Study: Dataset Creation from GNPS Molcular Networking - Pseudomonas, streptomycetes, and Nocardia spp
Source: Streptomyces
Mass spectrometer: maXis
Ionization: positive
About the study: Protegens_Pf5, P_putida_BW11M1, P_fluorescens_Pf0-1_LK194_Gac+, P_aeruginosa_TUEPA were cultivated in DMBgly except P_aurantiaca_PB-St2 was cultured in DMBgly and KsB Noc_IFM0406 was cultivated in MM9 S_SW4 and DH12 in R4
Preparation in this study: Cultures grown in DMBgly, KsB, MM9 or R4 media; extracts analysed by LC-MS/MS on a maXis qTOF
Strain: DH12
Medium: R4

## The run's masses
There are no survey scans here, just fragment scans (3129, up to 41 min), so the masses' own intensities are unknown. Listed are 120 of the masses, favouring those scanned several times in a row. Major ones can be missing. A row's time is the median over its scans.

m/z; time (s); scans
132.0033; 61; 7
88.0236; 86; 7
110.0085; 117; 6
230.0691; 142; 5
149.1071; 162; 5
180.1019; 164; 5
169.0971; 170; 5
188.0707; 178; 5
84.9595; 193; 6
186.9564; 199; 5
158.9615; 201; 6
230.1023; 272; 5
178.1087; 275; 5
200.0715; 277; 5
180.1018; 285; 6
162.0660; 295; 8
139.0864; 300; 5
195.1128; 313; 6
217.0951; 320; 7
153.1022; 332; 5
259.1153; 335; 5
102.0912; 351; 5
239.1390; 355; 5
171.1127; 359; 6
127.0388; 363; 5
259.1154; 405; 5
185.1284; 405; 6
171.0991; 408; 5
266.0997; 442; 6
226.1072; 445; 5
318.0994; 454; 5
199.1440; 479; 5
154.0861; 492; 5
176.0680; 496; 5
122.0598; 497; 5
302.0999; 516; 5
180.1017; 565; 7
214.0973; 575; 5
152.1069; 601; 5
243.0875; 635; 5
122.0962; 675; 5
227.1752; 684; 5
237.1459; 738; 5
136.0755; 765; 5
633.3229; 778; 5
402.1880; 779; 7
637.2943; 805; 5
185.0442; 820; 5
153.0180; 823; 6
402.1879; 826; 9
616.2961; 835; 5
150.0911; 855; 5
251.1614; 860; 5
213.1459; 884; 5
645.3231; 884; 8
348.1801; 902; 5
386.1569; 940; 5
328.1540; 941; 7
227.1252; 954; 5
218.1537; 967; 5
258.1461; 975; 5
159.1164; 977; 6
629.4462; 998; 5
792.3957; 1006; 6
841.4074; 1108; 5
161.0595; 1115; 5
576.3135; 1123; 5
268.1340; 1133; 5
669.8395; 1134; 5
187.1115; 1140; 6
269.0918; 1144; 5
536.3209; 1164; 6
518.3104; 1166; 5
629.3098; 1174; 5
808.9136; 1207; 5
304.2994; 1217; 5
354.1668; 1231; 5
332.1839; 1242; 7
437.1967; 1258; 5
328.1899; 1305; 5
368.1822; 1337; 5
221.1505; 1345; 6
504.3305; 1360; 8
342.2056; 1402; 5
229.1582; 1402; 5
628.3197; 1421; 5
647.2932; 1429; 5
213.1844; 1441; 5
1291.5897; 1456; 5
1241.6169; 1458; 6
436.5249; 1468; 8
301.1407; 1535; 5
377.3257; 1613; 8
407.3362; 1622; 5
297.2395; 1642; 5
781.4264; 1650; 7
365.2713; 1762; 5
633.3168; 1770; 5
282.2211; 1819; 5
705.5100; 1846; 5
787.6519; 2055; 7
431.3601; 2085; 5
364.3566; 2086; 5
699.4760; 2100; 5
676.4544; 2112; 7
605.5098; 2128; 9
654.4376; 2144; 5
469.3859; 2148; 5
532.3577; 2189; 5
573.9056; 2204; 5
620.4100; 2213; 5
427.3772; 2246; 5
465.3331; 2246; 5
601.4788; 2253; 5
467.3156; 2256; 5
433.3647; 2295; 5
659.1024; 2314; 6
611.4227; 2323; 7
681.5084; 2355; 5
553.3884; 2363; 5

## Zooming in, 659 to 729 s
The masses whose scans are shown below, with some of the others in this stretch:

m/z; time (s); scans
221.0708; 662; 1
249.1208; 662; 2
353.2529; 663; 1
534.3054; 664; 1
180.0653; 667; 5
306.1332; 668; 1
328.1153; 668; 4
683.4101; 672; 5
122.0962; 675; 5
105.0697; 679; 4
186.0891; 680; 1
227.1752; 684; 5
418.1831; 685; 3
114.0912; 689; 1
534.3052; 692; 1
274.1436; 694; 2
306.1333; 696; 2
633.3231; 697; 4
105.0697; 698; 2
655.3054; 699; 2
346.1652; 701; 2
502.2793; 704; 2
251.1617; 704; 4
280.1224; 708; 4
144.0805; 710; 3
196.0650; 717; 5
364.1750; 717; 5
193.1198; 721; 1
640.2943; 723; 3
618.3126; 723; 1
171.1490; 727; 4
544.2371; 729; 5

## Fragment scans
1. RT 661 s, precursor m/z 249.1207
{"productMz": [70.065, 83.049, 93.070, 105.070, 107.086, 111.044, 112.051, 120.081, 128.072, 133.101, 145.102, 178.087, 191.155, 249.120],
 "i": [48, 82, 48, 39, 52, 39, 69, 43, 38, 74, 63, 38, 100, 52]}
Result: By mass alone: 120.081 C8H10N+, 107.086 C8H11+, 105.070 C8H9+, 93.070 C7H9+, 83.049 C5H7O+, 70.065 C4H8N+. Often a marker: 120.081 (phenylalanine immonium), 70.065 (proline immonium); isomers are possible.

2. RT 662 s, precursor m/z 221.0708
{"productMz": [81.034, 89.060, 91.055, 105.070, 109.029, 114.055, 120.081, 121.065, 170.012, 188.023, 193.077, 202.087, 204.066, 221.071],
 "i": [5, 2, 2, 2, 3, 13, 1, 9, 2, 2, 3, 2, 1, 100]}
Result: Losses from the precursor: CO to 193.077. By mass alone: 114.055 C5H8NO2+, 105.070 C8H9+, 91.055 C7H7+, 89.060 C4H9O2+, 81.034 C5H5O+. Often a marker: 91.055 (benzyl or tropylium), 89.060 (polyethylene glycol unit); isomers are possible.

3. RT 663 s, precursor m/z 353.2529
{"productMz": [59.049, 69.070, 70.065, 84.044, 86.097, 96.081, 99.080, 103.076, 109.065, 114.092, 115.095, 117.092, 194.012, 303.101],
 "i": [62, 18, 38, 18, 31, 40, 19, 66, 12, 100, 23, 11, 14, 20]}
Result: By mass alone: 114.092 C6H12NO+, 109.065 C7H9O+, 103.076 C5H11O2+, 99.080 C6H11O+, 96.081 C6H10N+, 86.097 C5H12N+, 84.044 C4H6NO+, 70.065 C4H8N+, 69.070 C5H9+, 59.049 C3H7O+. Often a marker: 86.097 (leucine or isoleucine immonium), 84.044 (glutamate or glutamine fragment), 70.065 (proline immonium); isomers are possible.

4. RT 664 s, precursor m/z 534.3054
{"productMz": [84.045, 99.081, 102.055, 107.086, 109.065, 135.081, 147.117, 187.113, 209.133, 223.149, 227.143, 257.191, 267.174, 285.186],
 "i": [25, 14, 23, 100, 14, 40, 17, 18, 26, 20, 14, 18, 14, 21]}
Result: Tentative formulas, best first: C29H44NO8+, score 0.86. Assuming C29H44NO8+: assigned ions: 285.186 C19H25O2+, 267.174 C19H23O+, 257.191 C18H25O+, 227.143 C16H19O+, 223.149 C17H19+, 209.133 C16H17+, 187.113 C13H15O+, 147.117 C11H15+, 135.081 C9H11O+, 109.065 C7H9O+, 107.086 C8H11+, 99.081 C6H11O+.

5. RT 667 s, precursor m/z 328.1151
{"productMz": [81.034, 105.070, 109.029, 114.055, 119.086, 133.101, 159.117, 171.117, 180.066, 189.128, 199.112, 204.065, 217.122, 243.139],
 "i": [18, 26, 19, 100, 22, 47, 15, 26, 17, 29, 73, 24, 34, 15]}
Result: C16H19NNaO5+; most likely C16H19NO5 as [M+Na]+. No structure assigned. This ion alone may not settle the call.
Annotated peaks: 217.122: C14H17O2+; 204.065: C11H10NO3+; 199.112: C14H15O+; 189.128: C13H17O+; 180.066: C9H10NO3+; 171.117: C13H15+; 159.117: C12H15+; 133.101: C10H13+; 119.086: C9H11+; 114.055: C5H8NO2+; 109.029: C6H5O2+; 105.070: C8H9+; 81.034: C5H5O+

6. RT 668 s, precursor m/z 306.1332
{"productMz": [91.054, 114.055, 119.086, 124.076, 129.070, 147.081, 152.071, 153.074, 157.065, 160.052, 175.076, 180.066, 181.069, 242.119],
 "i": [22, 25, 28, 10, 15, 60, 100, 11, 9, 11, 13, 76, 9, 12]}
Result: Elutes with scan 5, and the two masses fit one molecule, C16H19NO5, as [M+Na]+ there and [M+H]+ here. That would make the ion C16H20NO5+.
Annotated peaks: 242.119: C15H16NO2+; 180.066: C9H10NO3+; 175.076: C11H11O2+; 160.052: C10H8O2+•; 157.065: C11H9O+; 152.071: C8H10NO2+; 147.081: C10H11O+; 129.070: C10H9+; 124.076: C7H10NO+; 119.086: C9H11+; 114.055: C5H8NO2+; 91.054: C7H7+

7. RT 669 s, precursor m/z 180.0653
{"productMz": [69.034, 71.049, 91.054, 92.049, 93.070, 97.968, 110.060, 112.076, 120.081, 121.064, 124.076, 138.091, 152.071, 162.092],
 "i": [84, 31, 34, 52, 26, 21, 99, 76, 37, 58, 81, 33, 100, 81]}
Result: Best ion formula, uncertain: C9H10NO3+.
Annotated peaks: 152.071: C8H10NO2+; 124.076: C7H10NO+; 121.064: C8H9O+; 110.060: C6H8NO+; 93.070: C7H9+; 92.049: C6H6N+; 91.054: C7H7+; 71.049: C4H7O+; 69.034: C4H5O+

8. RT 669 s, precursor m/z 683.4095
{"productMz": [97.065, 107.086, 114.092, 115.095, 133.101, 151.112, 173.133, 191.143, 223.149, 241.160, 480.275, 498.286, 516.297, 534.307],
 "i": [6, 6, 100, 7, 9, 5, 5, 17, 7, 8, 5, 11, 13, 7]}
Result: By mass alone: 173.133 C13H17+, 133.101 C10H13+, 114.092 C6H12NO+, 107.086 C8H11+, 97.065 C6H9O+.

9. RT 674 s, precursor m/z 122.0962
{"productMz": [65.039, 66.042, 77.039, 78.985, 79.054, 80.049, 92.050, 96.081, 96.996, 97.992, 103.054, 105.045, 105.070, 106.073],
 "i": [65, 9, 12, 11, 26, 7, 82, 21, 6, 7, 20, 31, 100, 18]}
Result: C8H12N+; most likely C8H11N as [M+H]+. No structure assigned.
Annotated peaks: 105.070: C8H9+; 96.081: C6H10N+; 92.050: C6H6N+; 80.049: C5H6N+; 79.054: C6H7+; 77.039: C6H5+; 65.039: C5H5+

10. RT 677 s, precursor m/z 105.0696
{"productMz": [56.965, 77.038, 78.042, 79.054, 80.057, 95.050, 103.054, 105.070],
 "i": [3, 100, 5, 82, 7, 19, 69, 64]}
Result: Elutes with scan 9, and together they fit one molecule, C8H11N, as [M+H]+ there and [M+H-NH3]+ here. That would make the ion C8H9+.
Annotated peaks: 105.070: precursor; 79.054: C6H7+; 77.038: C6H5+

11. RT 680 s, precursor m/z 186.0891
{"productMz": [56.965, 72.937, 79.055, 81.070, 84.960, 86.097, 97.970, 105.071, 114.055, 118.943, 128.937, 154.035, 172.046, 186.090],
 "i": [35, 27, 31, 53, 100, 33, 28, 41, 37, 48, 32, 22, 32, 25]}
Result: By mass alone: 114.055 C5H8NO2+, 86.097 C5H12N+, 81.070 C6H9+. Often a marker: 86.097 (leucine or isoleucine immonium); isomers are possible.

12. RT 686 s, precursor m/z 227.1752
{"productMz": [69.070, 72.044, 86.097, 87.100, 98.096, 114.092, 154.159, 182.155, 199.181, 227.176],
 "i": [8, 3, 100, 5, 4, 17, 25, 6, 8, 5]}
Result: Ion formula C12H23N2O2+; adduct and structure open. Class: Carboxylic acids and derivatives.
Annotated peaks: 227.176: precursor; 199.181: C11H23N2O+; 182.155: C11H20NO+; 154.159: C10H20N+; 114.092: C6H12NO+; 98.096: C6H12N+; 86.097: C5H12N+; 69.070: C5H9+

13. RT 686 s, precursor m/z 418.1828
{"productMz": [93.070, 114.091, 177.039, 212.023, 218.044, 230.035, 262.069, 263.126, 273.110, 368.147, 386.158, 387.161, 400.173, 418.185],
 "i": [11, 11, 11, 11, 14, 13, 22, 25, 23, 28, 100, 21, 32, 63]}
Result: C20H29NNaO7+; most likely C20H29NO7 as [M+Na]+. No structure assigned.
Annotated peaks: 418.185: precursor; 400.173: C20H27NNaO6+; 386.158: C19H25NNaO6+; 273.110: C14H18NaO4+; 263.126: C13H20NaO4+; 262.069: C11H13NNaO5+; 218.044: C9H9NNaO4+; 177.039: C6H9O6+; 114.091: C6H12NO+; 93.070: C7H9+

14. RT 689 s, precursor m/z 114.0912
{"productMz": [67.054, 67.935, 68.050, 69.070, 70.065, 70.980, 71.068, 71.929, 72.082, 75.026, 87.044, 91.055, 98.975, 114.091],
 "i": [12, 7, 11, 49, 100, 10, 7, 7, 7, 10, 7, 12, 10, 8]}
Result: Ion formula C6H12NO+; adduct and structure open. Possibly formed in the source.
Annotated peaks: 114.091: precursor; 72.082: C4H10N+; 70.065: C4H8N+; 69.070: C5H9+; 68.050: C4H6N+; 67.054: C5H7+

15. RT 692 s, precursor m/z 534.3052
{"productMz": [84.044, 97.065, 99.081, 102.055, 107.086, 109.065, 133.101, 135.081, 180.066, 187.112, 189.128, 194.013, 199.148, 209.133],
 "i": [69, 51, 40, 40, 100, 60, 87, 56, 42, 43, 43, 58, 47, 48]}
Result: Best ion formula, uncertain: C29H44NO8+.
Annotated peaks: 209.133: C16H17+; 199.148: C15H19+; 189.128: C13H17O+; 187.112: C13H15O+; 180.066: C9H10NO3+; 135.081: C9H11O+; 133.101: C10H13+; 109.065: C7H9O+; 107.086: C8H11+; 102.055: C4H8NO2+; 99.081: C6H11O+; 97.065: C6H9O+; 84.044: C4H6NO+

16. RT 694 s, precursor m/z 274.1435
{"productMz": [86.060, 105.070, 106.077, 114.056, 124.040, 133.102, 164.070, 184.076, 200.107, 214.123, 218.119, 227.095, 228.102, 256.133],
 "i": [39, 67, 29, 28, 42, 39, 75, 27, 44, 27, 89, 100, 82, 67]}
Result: C16H20NO3+; most likely C16H19NO3 as [M+H]+. No structure assigned.
Annotated peaks: 256.133: C16H18NO2+; 228.102: C14H14NO2+; 227.095: C14H13NO2+•; 218.119: C13H16NO2+; 214.123: C14H16NO+; 200.107: C13H14NO+; 184.076: C12H10NO+; 164.070: C9H10NO2+; 133.102: C10H13+; 124.040: C6H6NO2+; 114.056: C5H8NO2+; 106.077: C8H10+•; 105.070: C8H9+; 86.060: C4H8NO+

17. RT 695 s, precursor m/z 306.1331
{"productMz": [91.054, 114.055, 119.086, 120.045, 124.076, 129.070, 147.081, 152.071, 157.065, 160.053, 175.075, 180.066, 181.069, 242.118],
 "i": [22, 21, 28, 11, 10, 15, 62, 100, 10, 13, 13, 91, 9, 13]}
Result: C16H20NO5+; most likely C16H19NO5 as [M+H]+. No structure assigned.
Annotated peaks: 242.118: C15H16NO2+; 180.066: C9H10NO3+; 175.075: C11H11O2+; 160.053: C10H8O2+•; 157.065: C11H9O+; 152.071: C8H10NO2+; 147.081: C10H11O+; 129.070: C10H9+; 124.076: C7H10NO+; 120.045: C7H6NO+; 119.086: C9H11+; 114.055: C5H8NO2+; 91.054: C7H7+

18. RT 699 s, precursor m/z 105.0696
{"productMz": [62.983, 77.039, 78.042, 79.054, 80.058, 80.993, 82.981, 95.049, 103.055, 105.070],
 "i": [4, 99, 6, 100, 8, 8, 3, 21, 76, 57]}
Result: Ion formula C8H9+; adduct and structure open.
Annotated peaks: 105.070: precursor; 79.054: C6H7+; 77.039: C6H5+

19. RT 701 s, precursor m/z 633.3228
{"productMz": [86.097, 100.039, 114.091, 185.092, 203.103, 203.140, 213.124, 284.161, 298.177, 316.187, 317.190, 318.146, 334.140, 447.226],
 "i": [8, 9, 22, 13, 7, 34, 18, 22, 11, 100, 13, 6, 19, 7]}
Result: By mass alone: 114.091 C6H12NO+, 100.039 C4H6NO2+, 86.097 C5H12N+.

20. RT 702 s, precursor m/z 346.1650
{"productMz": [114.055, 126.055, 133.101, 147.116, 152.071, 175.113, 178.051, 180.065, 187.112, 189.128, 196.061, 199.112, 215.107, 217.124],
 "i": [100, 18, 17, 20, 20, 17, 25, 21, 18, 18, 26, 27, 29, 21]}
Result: C19H24NO5+; most likely C19H23NO5 as [M+H]+. No structure assigned.
Annotated peaks: 217.124: C14H17O2+; 215.107: C14H15O2+; 199.112: C14H15O+; 196.061: C9H10NO4+; 189.128: C13H17O+; 187.112: C13H15O+; 180.065: C9H10NO3+; 175.113: C12H15O+; 152.071: C8H10NO2+; 147.116: C11H15+; 133.101: C10H13+; 126.055: C6H8NO2+; 114.055: C5H8NO2+

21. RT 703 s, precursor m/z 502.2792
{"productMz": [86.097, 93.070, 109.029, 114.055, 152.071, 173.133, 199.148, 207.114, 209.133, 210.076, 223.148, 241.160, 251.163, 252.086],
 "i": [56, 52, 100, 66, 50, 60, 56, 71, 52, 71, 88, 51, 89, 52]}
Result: Best ion formula, uncertain: C28H40NO7+.
Annotated peaks: 252.086: C12H14NO5+; 241.160: C17H21O+; 223.148: C17H19+; 210.076: C10H12NO4+; 209.133: C16H17+; 199.148: C15H19+; 173.133: C13H17+; 152.071: C8H10NO2+; 109.029: C6H5O2+; 93.070: C7H9+

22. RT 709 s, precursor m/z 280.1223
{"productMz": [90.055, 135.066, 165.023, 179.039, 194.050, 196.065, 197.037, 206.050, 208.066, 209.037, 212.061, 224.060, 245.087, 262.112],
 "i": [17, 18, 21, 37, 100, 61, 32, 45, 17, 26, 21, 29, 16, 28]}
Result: C12H18N5OS+; most likely C12H17N5OS as [M+H]+. No structure assigned. This scan alone may not settle the call.
Structure candidates for C12H17N5OS [M+H]+, most likely first: CSc1nc(NCC=C(C)CO)c2c(ncn2C)n1: 0.15; CSc1nc(NCC=C(C)CO)c2ncn(C)c2n1 (in silico): 0.05; CSc1nc(N(C)CC=C(C)CO)c2[nH]cnc2n1 (in silico): 0.04; not listed: 0.76
Annotated peaks: 262.112: C12H16N5S+; 245.087: C12H13N4S+; 224.060: C8H10N5OS+; 212.061: C7H10N5OS+; 209.037: C7H7N5OS+•; 208.066: C8H10N5S+; 206.050: C8H8N5S+; 197.037: C6H7N5OS+•; 196.065: C7H10N5S+; 194.050: C7H8N5S+; 179.039: C7H7N4S+; 165.023: C6H5N4S+; 135.066: C6H7N4+

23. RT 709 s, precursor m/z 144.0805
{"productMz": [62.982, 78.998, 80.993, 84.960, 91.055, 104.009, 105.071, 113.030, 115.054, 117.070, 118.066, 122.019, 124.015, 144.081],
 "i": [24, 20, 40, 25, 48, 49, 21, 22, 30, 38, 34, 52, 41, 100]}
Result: Ion formula C10H10N+; adduct and structure open.

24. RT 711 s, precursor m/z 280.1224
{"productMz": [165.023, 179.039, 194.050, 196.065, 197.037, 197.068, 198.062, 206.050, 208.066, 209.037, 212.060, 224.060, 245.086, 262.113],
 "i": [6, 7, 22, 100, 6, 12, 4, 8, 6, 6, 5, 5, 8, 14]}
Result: Best ion formula, uncertain: C12H18N5OS+.
Structure candidates for C12H17N5OS [M+H]+, most likely first: CSc1nc(N(C)CC=C(C)CO)c2[nH]cnc2n1 (in silico): 0.17; not listed: 0.83
Annotated peaks: 262.113: C12H16N5S+; 245.086: C12H13N4S+; 224.060: C8H10N5OS+; 212.060: C7H10N5OS+; 208.066: C8H10N5S+; 206.050: C8H8N5S+; 196.065: C7H10N5S+; 194.050: C7H8N5S+; 179.039: C7H7N4S+; 165.023: C6H5N4S+

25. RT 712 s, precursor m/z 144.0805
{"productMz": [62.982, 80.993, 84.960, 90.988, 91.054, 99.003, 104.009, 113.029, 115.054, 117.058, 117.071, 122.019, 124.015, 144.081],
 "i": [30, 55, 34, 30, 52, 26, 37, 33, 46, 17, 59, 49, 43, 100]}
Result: Ion formula C10H10N+; adduct and structure open. Much of the strong signal is not assigned to this ion.

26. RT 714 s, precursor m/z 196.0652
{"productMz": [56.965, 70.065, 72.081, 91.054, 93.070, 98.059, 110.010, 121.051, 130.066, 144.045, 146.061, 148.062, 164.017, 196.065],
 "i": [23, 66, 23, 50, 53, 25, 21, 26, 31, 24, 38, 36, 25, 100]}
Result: Ion formula C7H10N5S+; adduct and structure open. This scan alone may not settle the call.

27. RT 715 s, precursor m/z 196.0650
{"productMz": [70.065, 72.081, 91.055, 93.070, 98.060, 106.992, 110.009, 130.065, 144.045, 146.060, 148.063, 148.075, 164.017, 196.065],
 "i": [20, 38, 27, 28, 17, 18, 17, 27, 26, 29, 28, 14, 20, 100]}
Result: Ion formula C7H10N5S+; adduct and structure open. This scan alone may not settle the call.

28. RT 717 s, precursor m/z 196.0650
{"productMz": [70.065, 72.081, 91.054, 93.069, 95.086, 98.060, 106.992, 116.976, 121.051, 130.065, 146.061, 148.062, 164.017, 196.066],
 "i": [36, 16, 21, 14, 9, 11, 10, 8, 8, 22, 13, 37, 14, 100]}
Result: C7H10N5S+; most likely C7H9N5S as [M+H]+. No structure assigned.

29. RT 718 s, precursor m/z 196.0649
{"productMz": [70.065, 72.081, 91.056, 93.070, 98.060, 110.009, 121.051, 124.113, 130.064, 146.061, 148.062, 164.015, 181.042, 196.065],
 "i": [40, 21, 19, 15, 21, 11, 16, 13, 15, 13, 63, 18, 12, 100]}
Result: C7H10N5S+; most likely C7H9N5S as [M+H]+. No structure assigned.

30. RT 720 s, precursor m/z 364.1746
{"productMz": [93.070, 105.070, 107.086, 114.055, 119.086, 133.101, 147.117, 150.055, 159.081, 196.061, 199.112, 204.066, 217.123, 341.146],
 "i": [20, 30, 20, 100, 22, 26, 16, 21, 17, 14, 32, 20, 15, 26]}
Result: Ion formula C19H26NO6+; adduct and structure open.
Annotated peaks: 217.123: C14H17O2+; 204.066: C11H10NO3+; 199.112: C14H15O+; 196.061: C9H10NO4+; 159.081: C11H11O+; 150.055: C8H8NO2+; 147.117: C11H15+; 133.101: C10H13+; 119.086: C9H11+; 114.055: C5H8NO2+; 107.086: C8H11+; 105.070: C8H9+; 93.070: C7H9+

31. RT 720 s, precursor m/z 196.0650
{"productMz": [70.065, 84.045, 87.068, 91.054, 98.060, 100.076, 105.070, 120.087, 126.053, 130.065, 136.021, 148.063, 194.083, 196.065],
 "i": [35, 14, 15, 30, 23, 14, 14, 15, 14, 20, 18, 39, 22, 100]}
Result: Ion formula C7H10N5S+; adduct and structure open. This scan alone may not settle the call.

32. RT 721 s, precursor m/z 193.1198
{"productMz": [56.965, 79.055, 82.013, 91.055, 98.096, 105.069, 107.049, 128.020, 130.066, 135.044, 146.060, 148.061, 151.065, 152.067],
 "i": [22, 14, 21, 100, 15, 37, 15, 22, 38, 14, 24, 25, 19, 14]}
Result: Best ion formula, uncertain: C10H18NaO2+. Much of the strong signal is not assigned to this ion.

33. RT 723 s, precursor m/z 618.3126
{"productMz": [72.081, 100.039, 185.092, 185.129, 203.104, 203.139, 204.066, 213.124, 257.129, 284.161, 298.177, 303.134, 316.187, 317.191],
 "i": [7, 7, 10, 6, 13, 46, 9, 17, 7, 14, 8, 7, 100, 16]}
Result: By mass alone: 100.039 C4H6NO2+, 72.081 C4H10N+.

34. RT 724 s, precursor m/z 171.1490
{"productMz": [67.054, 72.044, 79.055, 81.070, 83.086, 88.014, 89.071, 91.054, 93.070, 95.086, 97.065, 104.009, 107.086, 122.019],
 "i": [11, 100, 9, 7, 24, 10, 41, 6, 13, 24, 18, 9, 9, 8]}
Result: [M+H]+ of C9H18N2O; best candidate, uncertain: 3-Cyclohexyl-1,1-dimethylurea, CN(C)C(=O)NC1CCCCC1.
Structure candidates for C9H18N2O [M+H]+, most likely first: 3-Cyclohexyl-1,1-dimethylurea, CN(C)C(=O)NC1CCCCC1: 0.56; N,N,4,4,6-pentamethyl-5,6-dihydro-1,3-oxazin-2-amine, CC1CC(C)(C)N=C(N(C)C)O1: 0.05; not listed: 0.39
Annotated peaks: 107.086: C8H11+; 97.065: C6H9O+; 95.086: C7H11+; 93.070: C7H9+; 91.054: C7H7+; 89.071: C3H9N2O+; 83.086: C6H11+; 81.070: C6H9+; 79.055: C6H7+; 72.044: C3H6NO+; 67.054: C5H7+

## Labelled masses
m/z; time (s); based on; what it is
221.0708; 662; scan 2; unlabelled
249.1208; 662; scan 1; unlabelled
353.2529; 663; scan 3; unlabelled
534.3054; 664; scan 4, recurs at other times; unlabelled (perhaps background, or a peak's tail)
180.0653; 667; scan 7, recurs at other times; tentatively C9H10NO3+ (perhaps background, or a peak's tail)
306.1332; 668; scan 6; probably C16H19NO5 [M+H]+
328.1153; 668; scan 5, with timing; probably [M+Na]+ of the molecule that gives 306.1332 (C16H19NO5)
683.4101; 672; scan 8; unlabelled
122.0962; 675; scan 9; probably C8H11N [M+H]+
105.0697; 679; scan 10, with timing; probably [M+H-NH3]+ of the molecule that gives 122.0962 (C8H11N)
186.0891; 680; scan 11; unlabelled
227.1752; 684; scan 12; C12H23N2O2+
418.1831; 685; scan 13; probably C20H29NO7 [M+Na]+
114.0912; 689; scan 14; C6H12NO+
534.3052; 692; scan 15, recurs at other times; tentatively C29H44NO8+ (perhaps background, or a peak's tail)
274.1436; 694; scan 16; probably C16H19NO3 [M+H]+
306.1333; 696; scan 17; probably C16H19NO5 [M+H]+
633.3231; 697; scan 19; unlabelled
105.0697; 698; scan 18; C8H9+
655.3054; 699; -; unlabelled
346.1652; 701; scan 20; probably C19H23NO5 [M+H]+
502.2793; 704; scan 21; tentatively C28H40NO7+
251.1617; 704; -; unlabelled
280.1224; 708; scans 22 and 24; probably C12H17N5OS [M+H]+
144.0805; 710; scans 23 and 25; probably C10H10N+
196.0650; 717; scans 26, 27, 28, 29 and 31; probably C7H9N5S [M+H]+
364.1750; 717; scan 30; C19H26NO6+
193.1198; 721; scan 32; tentatively C10H18NaO2+ (the spectrum may be mixed)
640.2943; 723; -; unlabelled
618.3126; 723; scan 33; unlabelled
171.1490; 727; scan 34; tentatively 3-Cyclohexyl-1,1-dimethylurea, C9H18N2O [M+H]+
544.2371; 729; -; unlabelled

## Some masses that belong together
- At 668 s, 2 masses probably come from one molecule, C16H19NO5: 306.1332 [M+H]+ and 328.1153 [M+Na]+.
- At 675 s, 2 masses probably come from one molecule, C8H11N: 122.0962 [M+H]+ and 105.0697 [M+H-NH3]+.